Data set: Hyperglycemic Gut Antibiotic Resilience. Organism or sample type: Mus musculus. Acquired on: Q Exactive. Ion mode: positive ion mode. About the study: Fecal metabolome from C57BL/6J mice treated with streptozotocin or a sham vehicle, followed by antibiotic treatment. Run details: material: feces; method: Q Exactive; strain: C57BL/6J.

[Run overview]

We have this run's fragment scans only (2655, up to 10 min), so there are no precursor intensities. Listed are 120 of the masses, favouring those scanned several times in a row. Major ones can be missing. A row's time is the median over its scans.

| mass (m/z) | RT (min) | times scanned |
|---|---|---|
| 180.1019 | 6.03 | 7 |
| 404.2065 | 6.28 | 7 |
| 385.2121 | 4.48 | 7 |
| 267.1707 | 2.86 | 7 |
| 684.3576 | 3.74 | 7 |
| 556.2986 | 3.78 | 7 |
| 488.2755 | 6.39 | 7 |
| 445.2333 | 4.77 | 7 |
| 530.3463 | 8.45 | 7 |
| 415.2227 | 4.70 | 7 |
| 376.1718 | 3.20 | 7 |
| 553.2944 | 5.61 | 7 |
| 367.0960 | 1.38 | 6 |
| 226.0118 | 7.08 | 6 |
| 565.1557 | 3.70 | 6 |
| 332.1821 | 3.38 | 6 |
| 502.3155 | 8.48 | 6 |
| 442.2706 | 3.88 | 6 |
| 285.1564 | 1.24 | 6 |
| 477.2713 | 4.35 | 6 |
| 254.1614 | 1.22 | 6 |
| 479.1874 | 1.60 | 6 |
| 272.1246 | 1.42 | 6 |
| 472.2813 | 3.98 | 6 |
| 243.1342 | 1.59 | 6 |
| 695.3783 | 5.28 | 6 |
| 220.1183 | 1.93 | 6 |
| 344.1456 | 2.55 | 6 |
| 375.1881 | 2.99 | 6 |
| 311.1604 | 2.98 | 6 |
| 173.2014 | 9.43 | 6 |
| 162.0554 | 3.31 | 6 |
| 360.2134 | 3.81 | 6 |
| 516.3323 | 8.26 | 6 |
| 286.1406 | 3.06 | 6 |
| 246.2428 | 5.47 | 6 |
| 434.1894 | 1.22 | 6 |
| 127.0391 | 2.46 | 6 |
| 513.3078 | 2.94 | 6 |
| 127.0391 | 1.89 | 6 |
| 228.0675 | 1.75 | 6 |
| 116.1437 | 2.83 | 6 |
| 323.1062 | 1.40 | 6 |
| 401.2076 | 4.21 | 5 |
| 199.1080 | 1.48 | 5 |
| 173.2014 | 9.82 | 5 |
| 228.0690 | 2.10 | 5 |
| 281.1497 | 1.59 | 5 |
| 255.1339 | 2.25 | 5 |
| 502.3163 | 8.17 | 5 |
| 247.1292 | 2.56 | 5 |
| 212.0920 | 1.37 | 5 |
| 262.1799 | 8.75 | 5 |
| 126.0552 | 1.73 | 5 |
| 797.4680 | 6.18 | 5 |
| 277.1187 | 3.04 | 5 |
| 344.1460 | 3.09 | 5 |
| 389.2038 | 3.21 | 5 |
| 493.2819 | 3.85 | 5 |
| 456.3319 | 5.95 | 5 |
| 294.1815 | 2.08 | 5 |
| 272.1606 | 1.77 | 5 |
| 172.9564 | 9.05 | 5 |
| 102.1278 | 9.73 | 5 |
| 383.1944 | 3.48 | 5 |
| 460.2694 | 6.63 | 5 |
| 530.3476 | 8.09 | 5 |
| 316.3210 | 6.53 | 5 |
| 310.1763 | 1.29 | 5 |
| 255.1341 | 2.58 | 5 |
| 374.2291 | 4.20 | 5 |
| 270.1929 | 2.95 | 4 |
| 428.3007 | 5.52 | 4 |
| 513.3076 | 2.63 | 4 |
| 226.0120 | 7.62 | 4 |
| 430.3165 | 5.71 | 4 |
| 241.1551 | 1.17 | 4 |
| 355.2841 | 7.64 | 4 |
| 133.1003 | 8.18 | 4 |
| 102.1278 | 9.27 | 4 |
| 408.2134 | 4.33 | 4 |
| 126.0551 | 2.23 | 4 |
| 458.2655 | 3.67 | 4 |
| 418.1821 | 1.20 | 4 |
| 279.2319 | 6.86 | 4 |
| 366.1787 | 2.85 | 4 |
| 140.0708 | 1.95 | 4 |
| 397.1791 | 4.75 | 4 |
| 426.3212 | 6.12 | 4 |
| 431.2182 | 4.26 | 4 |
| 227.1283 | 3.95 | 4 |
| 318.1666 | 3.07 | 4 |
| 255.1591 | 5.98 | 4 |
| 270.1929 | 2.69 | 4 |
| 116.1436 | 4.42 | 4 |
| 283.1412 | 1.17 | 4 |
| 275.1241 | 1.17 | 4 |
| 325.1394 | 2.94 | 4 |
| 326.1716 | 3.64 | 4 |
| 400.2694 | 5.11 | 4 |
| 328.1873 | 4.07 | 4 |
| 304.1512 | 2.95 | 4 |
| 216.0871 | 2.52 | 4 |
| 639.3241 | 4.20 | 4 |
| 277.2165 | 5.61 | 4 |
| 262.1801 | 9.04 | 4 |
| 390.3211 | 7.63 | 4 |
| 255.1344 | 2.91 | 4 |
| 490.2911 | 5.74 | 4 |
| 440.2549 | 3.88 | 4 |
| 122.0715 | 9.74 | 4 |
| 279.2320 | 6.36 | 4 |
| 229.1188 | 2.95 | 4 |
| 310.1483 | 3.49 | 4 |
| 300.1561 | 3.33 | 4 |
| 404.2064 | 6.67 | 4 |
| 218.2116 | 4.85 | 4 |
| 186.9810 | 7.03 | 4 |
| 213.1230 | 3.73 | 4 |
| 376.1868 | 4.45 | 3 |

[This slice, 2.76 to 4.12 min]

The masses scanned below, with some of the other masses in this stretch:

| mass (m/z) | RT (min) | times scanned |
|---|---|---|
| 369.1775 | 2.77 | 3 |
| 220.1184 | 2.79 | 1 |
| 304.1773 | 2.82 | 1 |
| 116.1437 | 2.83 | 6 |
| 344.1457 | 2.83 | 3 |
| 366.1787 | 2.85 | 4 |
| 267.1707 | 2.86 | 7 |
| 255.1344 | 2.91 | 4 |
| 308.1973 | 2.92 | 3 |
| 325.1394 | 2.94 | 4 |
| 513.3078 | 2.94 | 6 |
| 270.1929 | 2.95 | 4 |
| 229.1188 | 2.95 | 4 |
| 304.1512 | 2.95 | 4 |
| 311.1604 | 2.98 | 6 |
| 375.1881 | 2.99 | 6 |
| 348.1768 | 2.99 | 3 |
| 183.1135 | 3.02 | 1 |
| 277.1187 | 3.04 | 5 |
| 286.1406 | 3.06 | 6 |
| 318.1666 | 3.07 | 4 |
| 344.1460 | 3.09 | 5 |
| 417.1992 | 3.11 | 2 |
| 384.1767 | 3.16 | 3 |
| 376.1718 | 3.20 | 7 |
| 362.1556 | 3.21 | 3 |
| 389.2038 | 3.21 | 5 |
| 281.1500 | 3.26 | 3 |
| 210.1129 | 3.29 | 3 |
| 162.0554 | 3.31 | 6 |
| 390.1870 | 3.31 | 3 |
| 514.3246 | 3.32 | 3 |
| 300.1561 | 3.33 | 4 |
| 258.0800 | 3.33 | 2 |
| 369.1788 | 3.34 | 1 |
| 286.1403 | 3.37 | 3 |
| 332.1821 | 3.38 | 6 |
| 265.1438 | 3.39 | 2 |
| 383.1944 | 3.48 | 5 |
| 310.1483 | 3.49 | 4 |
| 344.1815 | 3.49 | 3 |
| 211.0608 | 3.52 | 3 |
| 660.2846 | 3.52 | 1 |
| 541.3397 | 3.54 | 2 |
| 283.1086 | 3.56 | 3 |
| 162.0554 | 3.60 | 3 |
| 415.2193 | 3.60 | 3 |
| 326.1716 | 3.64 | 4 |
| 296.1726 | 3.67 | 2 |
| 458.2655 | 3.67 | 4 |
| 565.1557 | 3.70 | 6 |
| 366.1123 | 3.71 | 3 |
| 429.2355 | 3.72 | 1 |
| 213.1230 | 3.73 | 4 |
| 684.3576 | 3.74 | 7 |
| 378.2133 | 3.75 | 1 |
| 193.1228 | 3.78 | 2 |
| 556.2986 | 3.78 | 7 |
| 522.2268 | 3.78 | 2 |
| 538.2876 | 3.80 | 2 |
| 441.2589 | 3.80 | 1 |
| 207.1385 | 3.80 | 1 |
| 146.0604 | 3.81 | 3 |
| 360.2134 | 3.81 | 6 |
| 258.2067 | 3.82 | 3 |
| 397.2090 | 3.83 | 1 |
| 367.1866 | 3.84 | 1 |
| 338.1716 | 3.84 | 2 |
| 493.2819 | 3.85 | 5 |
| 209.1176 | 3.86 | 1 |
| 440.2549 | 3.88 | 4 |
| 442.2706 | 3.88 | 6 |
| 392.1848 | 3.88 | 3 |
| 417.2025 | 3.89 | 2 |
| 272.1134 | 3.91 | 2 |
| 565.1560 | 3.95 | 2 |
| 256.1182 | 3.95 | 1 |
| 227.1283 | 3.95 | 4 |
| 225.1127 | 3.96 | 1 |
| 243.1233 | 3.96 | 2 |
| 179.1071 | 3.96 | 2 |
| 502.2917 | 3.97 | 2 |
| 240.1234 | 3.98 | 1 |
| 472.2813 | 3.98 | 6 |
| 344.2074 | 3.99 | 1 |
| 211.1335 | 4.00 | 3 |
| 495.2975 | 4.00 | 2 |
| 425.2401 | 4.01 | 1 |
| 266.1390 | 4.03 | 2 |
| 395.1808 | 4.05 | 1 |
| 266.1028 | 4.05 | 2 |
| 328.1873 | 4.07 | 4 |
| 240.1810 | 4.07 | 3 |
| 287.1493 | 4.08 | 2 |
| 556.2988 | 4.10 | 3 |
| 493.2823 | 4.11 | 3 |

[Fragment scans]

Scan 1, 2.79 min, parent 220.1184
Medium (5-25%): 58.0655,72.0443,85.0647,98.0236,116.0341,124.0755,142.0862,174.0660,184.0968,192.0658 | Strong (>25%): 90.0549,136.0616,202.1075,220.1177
[M+H]+ of C9H17NO5, probably pantothenic acid, CC(C)(CO)C(O)C(=O)NCCC(=O)O.
Assigned peaks: 220.1177 precursor; 202.1075 C9H16NO4+ loss of H2O; 184.0968 C9H14NO3+ loss of 2 H2O; 142.0862 C7H12NO2+ loss of C2H6O3; 124.0755 C7H10NO+; 116.0341 C4H6NO3+ from *C(=O)NCCC(=O)O; 98.0236 C4H4NO2+; 90.0549 C3H8NO2+ loss of C6H10O3; 85.0647 C5H9O+ loss of C4H9NO4; 72.0443 C3H6NO+ loss of C6H12O4; 58.0655 C3H8N+ loss of C6H10O5
Candidates for C9H17NO5 [M+H]+, with the chance of each: 83% pantothenic acid, CC(C)(CO)C(O)C(=O)NCCC(=O)O; 17% something else

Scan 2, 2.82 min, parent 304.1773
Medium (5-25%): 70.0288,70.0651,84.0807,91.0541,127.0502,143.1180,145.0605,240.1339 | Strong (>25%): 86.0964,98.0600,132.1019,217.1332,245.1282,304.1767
Likely formula C15H21N5O2 ([M+H]+, ion C15H22N5O2+).
Assigned peaks: 304.1767 precursor; 245.1282 C14H17N2O2+ loss of CH5N3; 217.1332 C13H17N2O+ loss of C2H5N3O; 143.1180 C7H15N2O+ loss of C8H7N3O; 132.1019 C6H14NO2+ loss of C9H8N4; 127.0502 C5H7N2O2+ loss of C10H15N3; 98.0600 C5H8NO+; 91.0541 C7H7+; 86.0964 C5H12N+; 84.0807 C5H10N+; 70.0651 C4H8N+; 70.0288 C3H4NO+
Candidates for C15H21N5O2 [M+H]+, with the chance of each: 48% N=C(N)NCCCC1NC(=O)C(Cc2ccccc2)NC1=O; 52% something else

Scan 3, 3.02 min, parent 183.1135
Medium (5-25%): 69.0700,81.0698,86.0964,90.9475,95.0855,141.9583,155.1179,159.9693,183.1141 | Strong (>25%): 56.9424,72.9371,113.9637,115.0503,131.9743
Tentative composition C9H15N2O2+. May be an in-source fragment. Some main peaks are unassigned, so the spectrum may be mixed.

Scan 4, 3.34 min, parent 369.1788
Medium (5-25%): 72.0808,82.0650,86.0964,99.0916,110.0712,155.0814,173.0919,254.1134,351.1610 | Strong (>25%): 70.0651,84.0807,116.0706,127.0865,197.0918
Likely formula C16H24N4O6 ([M+H]+, ion C16H25N4O6+).
Assigned peaks: 254.1134 C11H16N3O4+ loss of C5H9NO2; 197.0918 C9H13N2O3+ loss of C7H12N2O3; 173.0919 C7H13N2O3+ loss of C9H12N2O3; 155.0814 C7H11N2O2+; 127.0865 C6H11N2O+; 116.0706 C5H10NO2+; 110.0712 C5H8N3+; 99.0916 C5H11N2+; 86.0964 C5H12N+; 84.0807 C5H10N+; 82.0650 C5H8N+; 72.0808 C4H10N+; 70.0651 C4H8N+

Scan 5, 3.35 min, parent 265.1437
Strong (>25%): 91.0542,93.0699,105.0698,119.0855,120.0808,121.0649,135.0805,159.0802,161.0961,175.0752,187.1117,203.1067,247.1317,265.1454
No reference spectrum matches. No confident formula. Precursor loses C6H10O4 to 119.0855. Fragments with one fitting formula: 135.0805 C9H11O+, 121.0649 C8H9O+, 120.0808 C8H10N+, 119.0855 C9H11+, 105.0698 C8H9+, 93.0699 C7H9+, 91.0542 C7H7+.

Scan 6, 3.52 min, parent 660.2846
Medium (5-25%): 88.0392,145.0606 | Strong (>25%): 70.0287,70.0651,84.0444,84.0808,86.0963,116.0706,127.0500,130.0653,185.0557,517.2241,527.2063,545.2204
Likely formula C26H41N7O13 ([M+H]+, ion C26H42N7O13+).
Assigned peaks: 527.2063 C18H33N5O13+•; 517.2241 C20H33N6O10+ loss of C6H9NO3; 185.0557 C7H9N2O4+; 145.0606 C5H9N2O3+; 130.0653 C9H8N+; 127.0500 C5H7N2O2+; 116.0706 C5H10NO2+; 88.0392 C3H6NO2+; 86.0963 C5H12N+; 84.0808 C5H10N+; 84.0444 C4H6NO+; 70.0651 C4H8N+; 70.0287 C3H4NO+

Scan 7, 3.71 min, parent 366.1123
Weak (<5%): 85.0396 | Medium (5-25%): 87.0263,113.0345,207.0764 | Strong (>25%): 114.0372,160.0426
Likely formula C16H19N3O5S ([M+H]+, ion C16H20N3O5S+). Class: Peptidomimetics.
Assigned peaks: 207.0764 C10H11N2O3+ loss of C6H9NO2S; 160.0426 C6H10NO2S+; 114.0372 C5H8NS+; 113.0345 C4H5N2O2+; 87.0263 C4H7S+; 85.0396 C3H5N2O+
Candidates for C16H19N3O5S [M+H]+, with the chance of each: 18% amoxicillin diketopiperazine, CC1(C)SC(C2NC(=O)C(c3ccc(O)cc3)NC2=O)NC1C(=O)O; 82% something else

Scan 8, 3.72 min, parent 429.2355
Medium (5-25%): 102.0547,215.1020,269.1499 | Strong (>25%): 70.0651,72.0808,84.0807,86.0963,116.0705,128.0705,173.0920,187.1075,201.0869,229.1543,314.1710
Likely formula C19H32N4O7 ([M+H]+, ion C19H33N4O7+).
Assigned peaks: 314.1710 C14H24N3O5+ loss of C5H9NO2; 269.1499 C13H21N2O4+ loss of C6H12N2O3; 229.1543 C11H21N2O3+; 215.1020 C9H15N2O4+; 201.0869 C8H13N2O4+; 187.1075 C8H15N2O3+; 173.0920 C7H13N2O3+; 128.0705 C6H10NO2+; 116.0705 C5H10NO2+; 102.0547 C4H8NO2+; 86.0963 C5H12N+; 84.0807 C5H10N+; 72.0808 C4H10N+; 70.0651 C4H8N+

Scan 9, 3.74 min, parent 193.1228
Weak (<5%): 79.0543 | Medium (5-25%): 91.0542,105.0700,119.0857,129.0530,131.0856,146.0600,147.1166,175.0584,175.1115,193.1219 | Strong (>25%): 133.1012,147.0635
Composition C12H17O2+; not identified further.

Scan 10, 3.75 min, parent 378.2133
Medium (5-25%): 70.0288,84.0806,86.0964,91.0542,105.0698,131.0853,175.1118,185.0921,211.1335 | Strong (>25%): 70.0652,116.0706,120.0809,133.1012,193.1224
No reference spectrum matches. No confident formula. Fragments with one fitting formula: 133.1012 C10H13+, 131.0853 C10H11+, 120.0809 C8H10N+, 116.0706 C5H10NO2+, 105.0698 C8H9+, 91.0542 C7H7+, 86.0964 C5H12N+, 84.0806 C5H10N+, 70.0652 C4H8N+, 70.0288 C3H4NO+.

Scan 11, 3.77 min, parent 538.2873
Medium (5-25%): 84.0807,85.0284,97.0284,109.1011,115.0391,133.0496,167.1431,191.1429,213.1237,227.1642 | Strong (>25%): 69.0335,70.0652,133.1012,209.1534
Composition C24H44NO12+; not identified further.
Assigned peaks: 227.1642 C13H23O3+; 209.1534 C13H21O2+; 191.1429 C13H19O+; 167.1431 C11H19O+; 133.1012 C10H13+; 133.0496 C5H9O4+; 115.0391 C5H7O3+; 109.1011 C8H13+; 97.0284 C5H5O2+; 85.0284 C4H5O2+; 69.0335 C4H5O+

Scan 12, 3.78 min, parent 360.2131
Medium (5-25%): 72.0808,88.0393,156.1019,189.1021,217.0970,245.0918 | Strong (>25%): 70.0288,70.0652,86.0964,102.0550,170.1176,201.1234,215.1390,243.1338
Likely formula C16H29N3O6 ([M+H]+, ion C16H30N3O6+).
Assigned peaks: 243.1338 C11H19N2O4+ loss of C5H11NO2; 215.1390 C10H19N2O3+ loss of C6H11NO3; 201.1234 C9H17N2O3+ loss of C7H13NO3; 189.1021 C11H13N2O+; 170.1176 C9H16NO2+ loss of C7H14N2O4; 156.1019 C8H14NO2+; 102.0550 C4H8NO2+; 88.0393 C3H6NO2+; 86.0964 C5H12N+; 72.0808 C4H10N+; 70.0652 C4H8N+; 70.0288 C3H4NO+

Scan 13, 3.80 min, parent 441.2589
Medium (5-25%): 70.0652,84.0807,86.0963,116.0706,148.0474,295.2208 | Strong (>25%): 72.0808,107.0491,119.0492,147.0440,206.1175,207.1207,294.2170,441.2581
Likely formula C25H33N3O4 ([M+H]+, ion C25H34N3O4+). What was isolated is the M+1 isotope of that ion.

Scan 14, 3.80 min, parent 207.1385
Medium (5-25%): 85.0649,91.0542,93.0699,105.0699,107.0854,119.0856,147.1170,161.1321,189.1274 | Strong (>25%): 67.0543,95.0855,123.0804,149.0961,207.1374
Composition C13H19O2+; not identified further.
Assigned peaks: 207.1374 precursor; 189.1274 C13H17O+ loss of H2O; 161.1321 C12H17+ loss of CH2O2; 149.0961 C10H13O+ loss of C3H6O; 147.1170 C11H15+ loss of C2H4O2; 123.0804 C8H11O+ loss of C5H8O; 119.0856 C9H11+ loss of C4H8O2; 107.0854 C8H11+ loss of C5H8O2; 105.0699 C8H9+ loss of C5H10O2; 95.0855 C7H11+ loss of C6H8O2; 93.0699 C7H9+ loss of C6H10O2; 91.0542 C7H7+ loss of C6H12O2; 85.0649 C5H9O+ loss of C8H10O; 67.0543 C5H7+ loss of C8H12O2
Candidates for C13H18O2 [M+H]+, with the chance of each: 8% 4-Oxo-b-ionone, CC(=O)C=CC1=C(C)C(=O)CCC1(C)C; 5% 3,5,5-trimethyl-4-[(E)-3-oxobut-1-enyl]cyclohex-2-en-1-one, CC(=O)C=CC1C(C)=CC(=O)CC1(C)C; 87% something else

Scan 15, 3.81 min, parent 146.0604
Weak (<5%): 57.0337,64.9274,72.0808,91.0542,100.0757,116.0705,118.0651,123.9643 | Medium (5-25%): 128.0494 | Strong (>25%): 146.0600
Composition C9H8NO+; not identified further.
Assigned peaks: 146.0600 precursor; 128.0494 C9H6N+ loss of H2O; 118.0651 C8H8N+ loss of CO; 91.0542 C7H7+ loss of C2HNO; 57.0337 C3H5O+ loss of C6H3N

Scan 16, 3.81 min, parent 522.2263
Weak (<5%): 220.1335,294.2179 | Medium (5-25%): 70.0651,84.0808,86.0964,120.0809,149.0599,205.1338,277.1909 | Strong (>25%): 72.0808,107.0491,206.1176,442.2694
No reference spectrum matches. No confident formula. Precursor loses SO3 to 442.2694. Fragments with one fitting formula: 120.0809 C8H10N+, 107.0491 C7H7O+, 86.0964 C5H12N+, 84.0808 C5H10N+, 72.0808 C4H10N+, 70.0651 C4H8N+.

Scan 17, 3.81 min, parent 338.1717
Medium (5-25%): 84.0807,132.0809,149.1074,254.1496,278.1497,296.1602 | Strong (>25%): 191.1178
Composition C16H24N3O5+; not identified further. Class: Carboxylic acids and derivatives.
Assigned peaks: 296.1602 C14H22N3O4+ loss of C2H2O; 278.1497 C14H20N3O3+ loss of C2H4O2; 254.1496 C12H20N3O3+ loss of C4H4O2; 191.1178 C11H15N2O+ loss of C5H9NO4; 149.1074 C9H13N2+ loss of C7H11NO5; 132.0809 C9H10N+; 84.0807 C5H10N+

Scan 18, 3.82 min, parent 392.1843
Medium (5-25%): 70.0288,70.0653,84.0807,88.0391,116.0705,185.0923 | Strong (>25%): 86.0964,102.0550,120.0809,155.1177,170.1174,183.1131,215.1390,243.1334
Likely formula C16H29N3O6S ([M+H]+, ion C16H30N3O6S+).
Assigned peaks: 243.1334 C11H19N2O4+ loss of C5H11NO2S; 215.1390 C10H19N2O3+ loss of C6H11NO3S; 185.0923 C8H13N2O3+; 183.1131 C9H15N2O2+; 170.1174 C9H16NO2+; 155.1177 C8H15N2O+; 120.0809 C8H10N+; 116.0705 C5H10NO2+; 102.0550 C4H8NO2+; 88.0391 C3H6NO2+; 86.0964 C5H12N+; 84.0807 C5H10N+; 70.0653 C4H8N+; 70.0288 C3H4NO+

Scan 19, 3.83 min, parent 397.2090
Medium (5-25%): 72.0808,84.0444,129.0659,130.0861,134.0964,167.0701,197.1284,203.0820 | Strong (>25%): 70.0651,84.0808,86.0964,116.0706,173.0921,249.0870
Likely formula C18H28N4O6 ([M+H]+, ion C18H29N4O6+). Class: Polypeptides.
Assigned peaks: 249.0870 C12H13N2O4+ loss of C6H16N2O2; 203.0820 C11H11N2O2+ loss of C7H18N2O4; 197.1284 C10H17N2O2+; 173.0921 C7H13N2O3+; 167.0701 C9H11O3+; 134.0964 C9H12N+; 130.0861 C6H12NO2+; 129.0659 C5H9N2O2+; 116.0706 C5H10NO2+; 86.0964 C5H12N+; 84.0808 C5H10N+; 84.0444 C4H6NO+; 72.0808 C4H10N+; 70.0651 C4H8N+
Candidates for C18H28N4O6 [M+H]+, with the chance of each: 19% CCC(C)C(NC(=O)C1CCC(=O)N1)C(=O)NCC(=O)N1CCCC1C(=O)O (in silico); 5% CC(C)CC(NC(=O)C1CCC(=O)N1)C(=O)NCC(=O)N1CCCC1C(=O)O; 76% something else

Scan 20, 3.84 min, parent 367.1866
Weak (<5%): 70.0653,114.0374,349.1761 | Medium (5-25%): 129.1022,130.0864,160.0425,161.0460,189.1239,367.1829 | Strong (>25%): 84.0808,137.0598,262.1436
Likely formula C18H26N2O6 ([M+H]+, ion C18H27N2O6+).
Assigned peaks: 367.1829 precursor; 349.1761 C18H25N2O5+ loss of H2O; 262.1436 C15H20NO3+ loss of C3H7NO3; 189.1239 C8H17N2O3+ loss of C10H10O3; 137.0598 C8H9O2+; 130.0864 C6H12NO2+; 129.1022 C6H13N2O+; 84.0808 C5H10N+; 70.0653 C4H8N+
Candidates for C18H26N2O6 [M+H]+, with the chance of each: 23% COc1cc(CCC(=O)NCCCCC(NC(C)=O)C(=O)O)ccc1O (in silico); 3% COc1cc(CCC(=O)NCCCCC(N)C(=O)O)ccc1OC(C)=O; 74% something else

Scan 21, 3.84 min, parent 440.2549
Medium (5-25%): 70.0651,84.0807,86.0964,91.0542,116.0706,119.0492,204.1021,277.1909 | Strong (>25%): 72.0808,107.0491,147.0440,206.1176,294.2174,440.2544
Likely formula C25H33N3O4 ([M+H]+, ion C25H34N3O4+).
Assigned peaks: 440.2544 precursor; 294.2174 C16H28N3O2+ loss of C9H6O2; 277.1909 C16H25N2O2+ loss of C9H9NO2; 206.1176 C12H16NO2+; 204.1021 C12H14NO2+; 147.0440 C9H7O2+; 119.0492 C8H7O+; 116.0706 C5H10NO2+; 107.0491 C7H7O+; 91.0542 C7H7+; 86.0964 C5H12N+; 84.0807 C5H10N+; 72.0808 C4H10N+; 70.0651 C4H8N+
Candidates for C25H33N3O4 [M+H]+, with the chance of each: 6% O=C(C=Cc1ccc(O)cc1)NCCCCNCCCNC(=O)CCc1ccc(O)cc1 (in silico); 4% NCCCCN(CCCNC(=O)CCc1ccc(O)cc1)C(=O)C=Cc1ccc(O)cc1 (in silico); 90% something else

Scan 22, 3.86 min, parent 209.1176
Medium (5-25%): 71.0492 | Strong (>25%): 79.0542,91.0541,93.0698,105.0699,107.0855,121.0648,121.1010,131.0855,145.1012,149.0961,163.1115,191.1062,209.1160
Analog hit: Dihydrojasmonic Acid | CCCCCC1C(=O)CCC1CC(=O)O | [M+H-H2O]+ | delta +13.9793 | +O -H2. Ion formula C12H17O3+. The link is tentative.
Assigned peaks: 209.1160 precursor; 191.1062 C12H15O2+ loss of H2O; 163.1115 C11H15O+ loss of CH2O2; 149.0961 C10H13O+ loss of C2H4O2; 131.0855 C10H11+ loss of C2H6O3; 121.1010 C9H13+ loss of C3H4O3; 121.0648 C8H9O+ loss of C4H8O2; 107.0855 C8H11+ loss of C4H6O3; 105.0699 C8H9+ loss of C4H8O3; 93.0698 C7H9+ loss of C5H8O3; 91.0541 C7H7+ loss of C5H10O3; 79.0542 C6H7+ loss of C6H10O3; 71.0492 C4H7O+ loss of C8H10O2

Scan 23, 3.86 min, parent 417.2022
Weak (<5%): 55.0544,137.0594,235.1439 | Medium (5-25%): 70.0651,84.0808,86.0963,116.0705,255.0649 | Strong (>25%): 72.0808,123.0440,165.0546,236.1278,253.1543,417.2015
Likely formula C22H28N2O6 ([M+H]+, ion C22H29N2O6+). Class: Phenols.
Assigned peaks: 417.2015 precursor; 255.0649 C15H11O4+ loss of C7H18N2O2; 253.1543 C13H21N2O3+ loss of C9H8O3; 236.1278 C13H18NO3+ loss of C9H11NO3; 235.1439 C13H19N2O2+ loss of C9H10O4; 165.0546 C9H9O3+; 137.0594 C8H9O2+; 123.0440 C7H7O2+; 116.0705 C5H10NO2+; 86.0963 C5H12N+; 84.0808 C5H10N+; 72.0808 C4H10N+; 70.0651 C4H8N+; 55.0544 C4H7+
Candidates for C22H28N2O6 [M+H]+, with the chance of each: 20% O=C(CCc1ccc(O)c(O)c1)NCCCCNC(=O)CCc1ccc(O)c(O)c1 (in silico); 4% O=C(CCc1ccc(O)cc1O)NCCCCNC(=O)CCc1ccc(O)cc1O; 76% something else

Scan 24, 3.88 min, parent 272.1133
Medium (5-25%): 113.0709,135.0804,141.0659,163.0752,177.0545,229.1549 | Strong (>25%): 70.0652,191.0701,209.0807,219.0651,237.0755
Composition C12H18NO6+; not identified further.
Assigned peaks: 237.0755 C12H13O5+ loss of H2O + NH3; 219.0651 C12H11O4+ loss of 2 H2O + NH3; 209.0807 C11H13O4+ loss of CH5NO2; 191.0701 C11H11O3+; 177.0545 C10H9O3+; 163.0752 C10H11O2+ loss of C2H7NO4; 135.0804 C9H11O+ loss of C3H7NO5

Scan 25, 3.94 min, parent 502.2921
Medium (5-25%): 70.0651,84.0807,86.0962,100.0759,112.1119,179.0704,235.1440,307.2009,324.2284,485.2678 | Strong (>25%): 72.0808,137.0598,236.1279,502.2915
Likely formula C27H39N3O6 ([M+H]+, ion C27H40N3O6+). Class: Phenols.
Assigned peaks: 502.2915 precursor; 324.2284 C17H30N3O3+ loss of C10H10O3; 307.2009 C17H27N2O3+ loss of C10H13NO3; 236.1279 C13H18NO3+; 235.1440 C13H19N2O2+; 179.0704 C10H11O3+; 137.0598 C8H9O2+; 112.1119 C7H14N+; 100.0759 C5H10NO+; 86.0962 C5H12N+; 84.0807 C5H10N+; 72.0808 C4H10N+; 70.0651 C4H8N+
Candidates for C27H39N3O6 [M+H]+, with the chance of each: 16% COc1cc(CCC(=O)NCCCCNCCCNC(=O)CCc2ccc(O)c(OC)c2)ccc1O (in silico); 3% COc1ccc(CCC(=O)NCCCCNCCCNC(=O)CCc2ccc(OC)c(O)c2)cc1O (in silico); 81% something else

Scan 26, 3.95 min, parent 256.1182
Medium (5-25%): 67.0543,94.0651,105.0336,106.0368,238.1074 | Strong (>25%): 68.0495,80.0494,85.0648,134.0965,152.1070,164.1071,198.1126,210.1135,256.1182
Likely formula C12H17NO5 ([M+H]+, ion C12H18NO5+).
Assigned peaks: 256.1182 precursor; 238.1074 C12H16NO4+ loss of H2O; 210.1135 C11H16NO3+ loss of CH2O2; 198.1126 C10H16NO3+ loss of C2H2O2; 164.1071 C10H14NO+ loss of C2H4O4; 152.1070 C9H14NO+ loss of C3H4O4; 134.0965 C9H12N+ loss of C3H6O5; 105.0336 C7H5O+ loss of C5H13NO4; 94.0651 C6H8N+ loss of C6H10O5; 85.0648 C5H9O+ loss of C7H9NO4; 80.0494 C5H6N+ loss of C7H12O5; 68.0495 C4H6N+ loss of C8H12O5; 67.0543 C5H7+ loss of C7H11NO5

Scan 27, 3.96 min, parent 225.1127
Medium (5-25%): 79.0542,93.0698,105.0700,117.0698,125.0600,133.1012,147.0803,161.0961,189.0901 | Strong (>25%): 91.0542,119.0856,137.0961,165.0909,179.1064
Composition C12H17O4+; not identified further.
Assigned peaks: 189.0901 C12H13O2+ loss of 2 H2O; 179.1064 C11H15O2+ loss of CH2O2; 165.0909 C10H13O2+ loss of C2H4O2; 161.0961 C11H13O+ loss of CH2O2 + H2O; 147.0803 C10H11O+ loss of C2H6O3; 137.0961 C9H13O+ loss of C3H4O3; 133.1012 C10H13+ loss of C2H4O4; 125.0600 C7H9O2+ loss of C5H8O2; 119.0856 C9H11+ loss of C3H6O4; 117.0698 C9H9+ loss of C3H8O4; 105.0700 C8H9+ loss of C4H8O4; 93.0698 C7H9+ loss of C5H8O4; 91.0542 C7H7+ loss of C5H10O4; 79.0542 C6H7+ loss of C6H10O4

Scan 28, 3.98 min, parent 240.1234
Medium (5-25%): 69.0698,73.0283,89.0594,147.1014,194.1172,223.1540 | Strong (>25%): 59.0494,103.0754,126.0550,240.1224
Tentative composition C12H18NO4+.
Assigned peaks: 240.1224 precursor; 194.1172 C11H16NO2+ loss of CH2O2; 147.1014 C7H15O3+ loss of C5H3NO; 126.0550 C6H8NO2+ loss of C6H10O2; 103.0754 C5H11O2+ loss of C7H7NO2; 89.0594 C4H9O2+ loss of C8H9NO2; 73.0283 C3H5O2+ loss of C9H13NO2; 69.0698 C5H9+ loss of C7H9NO4; 59.0494 C3H7O+ loss of C9H11NO3

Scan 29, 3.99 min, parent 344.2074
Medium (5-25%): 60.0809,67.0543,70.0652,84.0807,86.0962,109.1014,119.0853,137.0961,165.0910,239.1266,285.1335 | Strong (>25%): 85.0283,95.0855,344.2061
CAR 10:2;O2, C17H29NO6, [M+H]+; acylcarnitine by its class-specific fragments. The places of the oxygens and of any double bond are not determined.
Assigned peaks: 344.2061 precursor; 285.1335 C14H21O6+ loss of C3H9N; 239.1266 C13H19O4+ loss of C4H11NO2; 165.0910 C10H13O2+ loss of C7H17NO4; 137.0961 C9H13O+; 119.0853 C9H11+; 109.1014 C8H13+; 95.0855 C7H11+; 86.0962 C5H12N+; 85.0283 C4H5O2+; 84.0807 C5H10N+; 70.0652 C4H8N+; 67.0543 C5H7+; 60.0809 C3H10N+

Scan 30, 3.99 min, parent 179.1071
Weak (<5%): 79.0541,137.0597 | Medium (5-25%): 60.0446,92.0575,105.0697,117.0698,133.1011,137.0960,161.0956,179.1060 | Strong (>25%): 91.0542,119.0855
Composition C11H15O2+; not identified further.
Assigned peaks: 179.1060 precursor; 161.0956 C11H13O+ loss of H2O; 137.0960 C9H13O+ loss of C2H2O; 137.0597 C8H9O2+ loss of C3H6; 133.1011 C10H13+ loss of CH2O2; 119.0855 C9H11+ loss of C2H4O2; 117.0698 C9H9+ loss of C2H6O2; 105.0697 C8H9+ loss of C3H6O2; 91.0542 C7H7+ loss of C4H8O2; 79.0541 C6H7+ loss of C5H8O2

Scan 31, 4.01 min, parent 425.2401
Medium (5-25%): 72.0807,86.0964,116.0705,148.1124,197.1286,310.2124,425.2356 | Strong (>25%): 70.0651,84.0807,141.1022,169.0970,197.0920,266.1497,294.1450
Likely formula C20H32N4O6 ([M+H]+, ion C20H33N4O6+).
Assigned peaks: 425.2356 precursor; 310.2124 C16H28N3O3+ loss of C4H5NO3; 294.1450 C14H20N3O4+ loss of C6H13NO2; 266.1497 C13H20N3O3+ loss of C7H13NO3; 197.1286 C10H17N2O2+; 197.0920 C9H13N2O3+; 169.0970 C8H13N2O2+; 148.1124 C10H14N+; 141.1022 C7H13N2O+; 116.0705 C5H10NO2+; 86.0964 C5H12N+; 84.0807 C5H10N+; 72.0807 C4H10N+; 70.0651 C4H8N+

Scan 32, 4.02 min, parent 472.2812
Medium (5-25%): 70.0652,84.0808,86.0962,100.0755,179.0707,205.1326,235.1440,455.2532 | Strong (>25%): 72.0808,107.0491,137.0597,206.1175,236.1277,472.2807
Likely formula C26H37N3O5 ([M+H]+, ion C26H38N3O5+). Class: Phenols.
Assigned peaks: 472.2807 precursor; 455.2532 C26H35N2O5+ loss of NH3; 236.1277 C13H18NO3+; 235.1440 C13H19N2O2+; 206.1175 C12H16NO2+; 205.1326 C12H17N2O+; 179.0707 C10H11O3+; 137.0597 C8H9O2+; 107.0491 C7H7O+; 100.0755 C5H10NO+; 86.0962 C5H12N+; 84.0808 C5H10N+; 72.0808 C4H10N+; 70.0652 C4H8N+
Candidates for C26H37N3O5 [M+H]+, with the chance of each: 12% COc1cc(CCC(=O)NCCCN(CCCCN)C(=O)CCc2ccc(O)cc2)ccc1O (in silico); 5% COc1cc(CCC(=O)N(CCCCN)CCCNC(=O)CCc2ccc(O)cc2)ccc1O (in silico); 83% something else

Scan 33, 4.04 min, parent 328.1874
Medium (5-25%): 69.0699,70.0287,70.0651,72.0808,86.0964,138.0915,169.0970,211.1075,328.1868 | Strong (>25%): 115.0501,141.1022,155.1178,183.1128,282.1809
Tentative composition C15H26N3O5+.
Assigned peaks: 328.1868 precursor; 282.1809 C14H24N3O3+ loss of CH2O2; 211.1075 C10H15N2O3+ loss of C5H11NO2; 183.1128 C9H15N2O2+ loss of C6H11NO3; 169.0970 C8H13N2O2+ loss of C7H13NO3; 155.1178 C8H15N2O+ loss of C7H11NO4; 141.1022 C7H13N2O+ loss of C8H13NO4; 138.0915 C8H12NO+ loss of C7H14N2O4; 115.0501 C4H7N2O2+; 86.0964 C5H12N+; 72.0808 C4H10N+; 70.0651 C4H8N+; 70.0287 C3H4NO+; 69.0699 C5H9+

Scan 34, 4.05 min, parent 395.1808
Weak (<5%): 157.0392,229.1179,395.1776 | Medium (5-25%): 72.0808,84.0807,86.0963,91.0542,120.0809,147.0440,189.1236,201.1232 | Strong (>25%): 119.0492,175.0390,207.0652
Likely formula C19H26N2O7 ([M+H]+, ion C19H27N2O7+). Class: Cinnamic acids and derivatives.
Assigned peaks: 395.1776 precursor; 229.1179 C10H17N2O4+ loss of C9H10O3; 207.0652 C11H11O4+ loss of C8H16N2O3; 201.1232 C9H17N2O3+ loss of C10H10O4; 189.1236 C8H17N2O3+; 175.0390 C10H7O3+; 157.0392 C9H5N2O+; 147.0440 C9H7O2+; 120.0809 C8H10N+; 119.0492 C8H7O+; 91.0542 C7H7+; 86.0963 C5H12N+; 84.0807 C5H10N+; 72.0808 C4H10N+
Candidates for C19H26N2O7 [M+H]+, with the chance of each: 20% COc1cc(C=CC(=O)NCCCCC(NC(C)=O)C(=O)O)cc(OC)c1O (in silico); 80% something else

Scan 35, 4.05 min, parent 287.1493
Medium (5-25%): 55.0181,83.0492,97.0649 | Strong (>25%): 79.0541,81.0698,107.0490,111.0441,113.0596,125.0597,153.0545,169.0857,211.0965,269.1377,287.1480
Formula C14H22O6 ([M+H]+), rings plus double bonds: 4. No structure assigned.
Assigned peaks: 287.1480 precursor; 269.1377 C14H21O5+ loss of H2O; 211.0965 C11H15O4+ loss of C3H8O2; 169.0857 C9H13O3+ loss of C5H10O3; 153.0545 C8H9O3+ loss of C6H14O3; 125.0597 C7H9O2+ loss of C7H14O4; 113.0596 C6H9O2+ loss of C8H14O4; 111.0441 C6H7O2+ loss of C8H16O4; 107.0490 C7H7O+ loss of C7H16O5; 97.0649 C6H9O+ loss of C8H14O5; 83.0492 C5H7O+; 81.0698 C6H9+; 79.0541 C6H7+; 55.0181 C3H3O+

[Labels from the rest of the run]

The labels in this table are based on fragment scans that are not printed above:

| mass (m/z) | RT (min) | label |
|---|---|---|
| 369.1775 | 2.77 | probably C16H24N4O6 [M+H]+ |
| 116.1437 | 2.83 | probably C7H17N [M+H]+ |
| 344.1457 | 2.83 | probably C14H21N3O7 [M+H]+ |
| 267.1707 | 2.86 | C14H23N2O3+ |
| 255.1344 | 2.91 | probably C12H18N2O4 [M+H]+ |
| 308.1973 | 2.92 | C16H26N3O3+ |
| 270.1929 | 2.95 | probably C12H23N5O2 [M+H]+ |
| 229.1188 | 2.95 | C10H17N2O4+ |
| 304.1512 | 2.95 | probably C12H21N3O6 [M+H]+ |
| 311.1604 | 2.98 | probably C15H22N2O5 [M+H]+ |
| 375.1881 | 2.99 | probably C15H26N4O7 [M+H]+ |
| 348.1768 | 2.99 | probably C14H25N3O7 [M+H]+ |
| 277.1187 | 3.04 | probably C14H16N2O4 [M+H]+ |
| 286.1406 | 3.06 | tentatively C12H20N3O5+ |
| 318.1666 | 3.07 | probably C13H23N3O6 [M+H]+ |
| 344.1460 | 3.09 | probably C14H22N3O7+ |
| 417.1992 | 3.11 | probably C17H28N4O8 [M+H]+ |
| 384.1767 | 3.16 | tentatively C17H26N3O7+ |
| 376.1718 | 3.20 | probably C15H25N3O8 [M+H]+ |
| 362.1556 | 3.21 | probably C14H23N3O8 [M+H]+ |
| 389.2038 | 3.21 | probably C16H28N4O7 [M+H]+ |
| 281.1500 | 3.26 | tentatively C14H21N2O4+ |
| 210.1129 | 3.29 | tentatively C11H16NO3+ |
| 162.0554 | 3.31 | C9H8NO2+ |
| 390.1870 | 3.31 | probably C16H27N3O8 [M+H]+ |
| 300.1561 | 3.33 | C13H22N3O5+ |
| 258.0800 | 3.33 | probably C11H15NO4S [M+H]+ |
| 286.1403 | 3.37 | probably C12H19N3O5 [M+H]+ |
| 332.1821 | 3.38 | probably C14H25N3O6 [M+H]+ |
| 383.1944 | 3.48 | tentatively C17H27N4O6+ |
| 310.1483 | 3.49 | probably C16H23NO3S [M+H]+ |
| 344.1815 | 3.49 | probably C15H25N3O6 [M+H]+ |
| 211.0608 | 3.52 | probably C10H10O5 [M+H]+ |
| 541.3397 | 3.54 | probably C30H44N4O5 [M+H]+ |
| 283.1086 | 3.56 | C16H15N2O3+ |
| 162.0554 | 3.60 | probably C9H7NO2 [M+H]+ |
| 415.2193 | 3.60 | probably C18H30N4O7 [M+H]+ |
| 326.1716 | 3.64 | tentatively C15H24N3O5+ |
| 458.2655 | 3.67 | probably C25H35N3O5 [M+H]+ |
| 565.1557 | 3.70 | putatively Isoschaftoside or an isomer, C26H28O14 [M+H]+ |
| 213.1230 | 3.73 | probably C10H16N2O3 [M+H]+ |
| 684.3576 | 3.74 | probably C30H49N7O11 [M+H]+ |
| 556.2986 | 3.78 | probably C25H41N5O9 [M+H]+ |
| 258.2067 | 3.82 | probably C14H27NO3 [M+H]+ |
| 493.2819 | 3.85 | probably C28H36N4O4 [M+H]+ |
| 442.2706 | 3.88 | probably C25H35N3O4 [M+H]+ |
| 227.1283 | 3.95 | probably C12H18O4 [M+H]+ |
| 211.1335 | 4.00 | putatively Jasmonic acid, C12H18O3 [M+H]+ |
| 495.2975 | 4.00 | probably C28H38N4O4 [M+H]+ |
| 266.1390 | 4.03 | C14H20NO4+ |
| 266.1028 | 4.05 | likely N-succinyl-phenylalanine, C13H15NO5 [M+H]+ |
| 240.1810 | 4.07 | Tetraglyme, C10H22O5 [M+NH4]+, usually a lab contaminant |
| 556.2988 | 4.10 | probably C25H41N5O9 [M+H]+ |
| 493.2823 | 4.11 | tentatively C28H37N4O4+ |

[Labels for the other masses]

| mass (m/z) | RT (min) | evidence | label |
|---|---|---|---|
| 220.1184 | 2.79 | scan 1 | likely pantothenic acid, C9H17NO5 [M+H]+ |
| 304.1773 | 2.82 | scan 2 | probably C15H21N5O2 [M+H]+ |
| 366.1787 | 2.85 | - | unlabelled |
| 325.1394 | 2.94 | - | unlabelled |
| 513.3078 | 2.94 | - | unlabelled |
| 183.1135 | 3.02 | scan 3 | tentatively C9H15N2O2+ (the spectrum may be mixed) |
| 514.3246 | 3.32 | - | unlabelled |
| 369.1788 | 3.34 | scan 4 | probably C16H24N4O6 [M+H]+ |
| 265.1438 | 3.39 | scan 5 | unlabelled |
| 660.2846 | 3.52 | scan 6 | probably C26H41N7O13 [M+H]+ |
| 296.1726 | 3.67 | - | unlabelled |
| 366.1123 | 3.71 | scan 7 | probably C16H19N3O5S [M+H]+ |
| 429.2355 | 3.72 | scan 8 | probably C19H32N4O7 [M+H]+ |
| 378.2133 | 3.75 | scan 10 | unlabelled |
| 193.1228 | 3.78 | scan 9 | probably C12H17O2+ |
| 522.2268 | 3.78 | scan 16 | unlabelled |
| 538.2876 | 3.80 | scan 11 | C24H44NO12+ |
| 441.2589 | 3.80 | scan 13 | perhaps an isotope peak of C25H34N3O4+ |
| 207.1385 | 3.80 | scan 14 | C13H19O2+ |
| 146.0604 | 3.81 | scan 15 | C9H8NO+ |
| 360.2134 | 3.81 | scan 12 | probably C16H29N3O6 [M+H]+ |
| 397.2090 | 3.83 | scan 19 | probably C18H28N4O6 [M+H]+ |
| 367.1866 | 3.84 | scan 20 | probably C18H26N2O6 [M+H]+ |
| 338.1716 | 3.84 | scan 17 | C16H24N3O5+ |
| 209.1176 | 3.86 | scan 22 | C12H17O3+ |
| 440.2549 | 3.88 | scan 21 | probably C25H33N3O4 [M+H]+ |
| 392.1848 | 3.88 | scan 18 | probably C16H29N3O6S [M+H]+ |
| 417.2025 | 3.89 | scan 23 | probably C22H28N2O6 [M+H]+ |
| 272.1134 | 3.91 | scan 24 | C12H18NO6+ |
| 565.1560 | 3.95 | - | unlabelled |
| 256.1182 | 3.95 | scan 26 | probably C12H17NO5 [M+H]+ |
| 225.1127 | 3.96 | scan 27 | C12H17O4+ |
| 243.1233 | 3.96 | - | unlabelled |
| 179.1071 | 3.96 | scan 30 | C11H15O2+ |
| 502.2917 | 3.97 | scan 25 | probably C27H39N3O6 [M+H]+ |
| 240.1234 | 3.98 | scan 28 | tentatively C12H18NO4+ |
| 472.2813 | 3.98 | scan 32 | probably C26H37N3O5 [M+H]+ |
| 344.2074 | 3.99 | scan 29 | CAR 10:2;O2, C17H29NO6 [M+H]+ |
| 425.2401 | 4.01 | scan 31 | probably C20H32N4O6 [M+H]+ |
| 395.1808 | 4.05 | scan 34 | probably C19H26N2O7 [M+H]+ |
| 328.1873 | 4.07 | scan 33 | tentatively C15H26N3O5+ |
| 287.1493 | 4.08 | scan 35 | probably C14H22O6 [M+H]+ |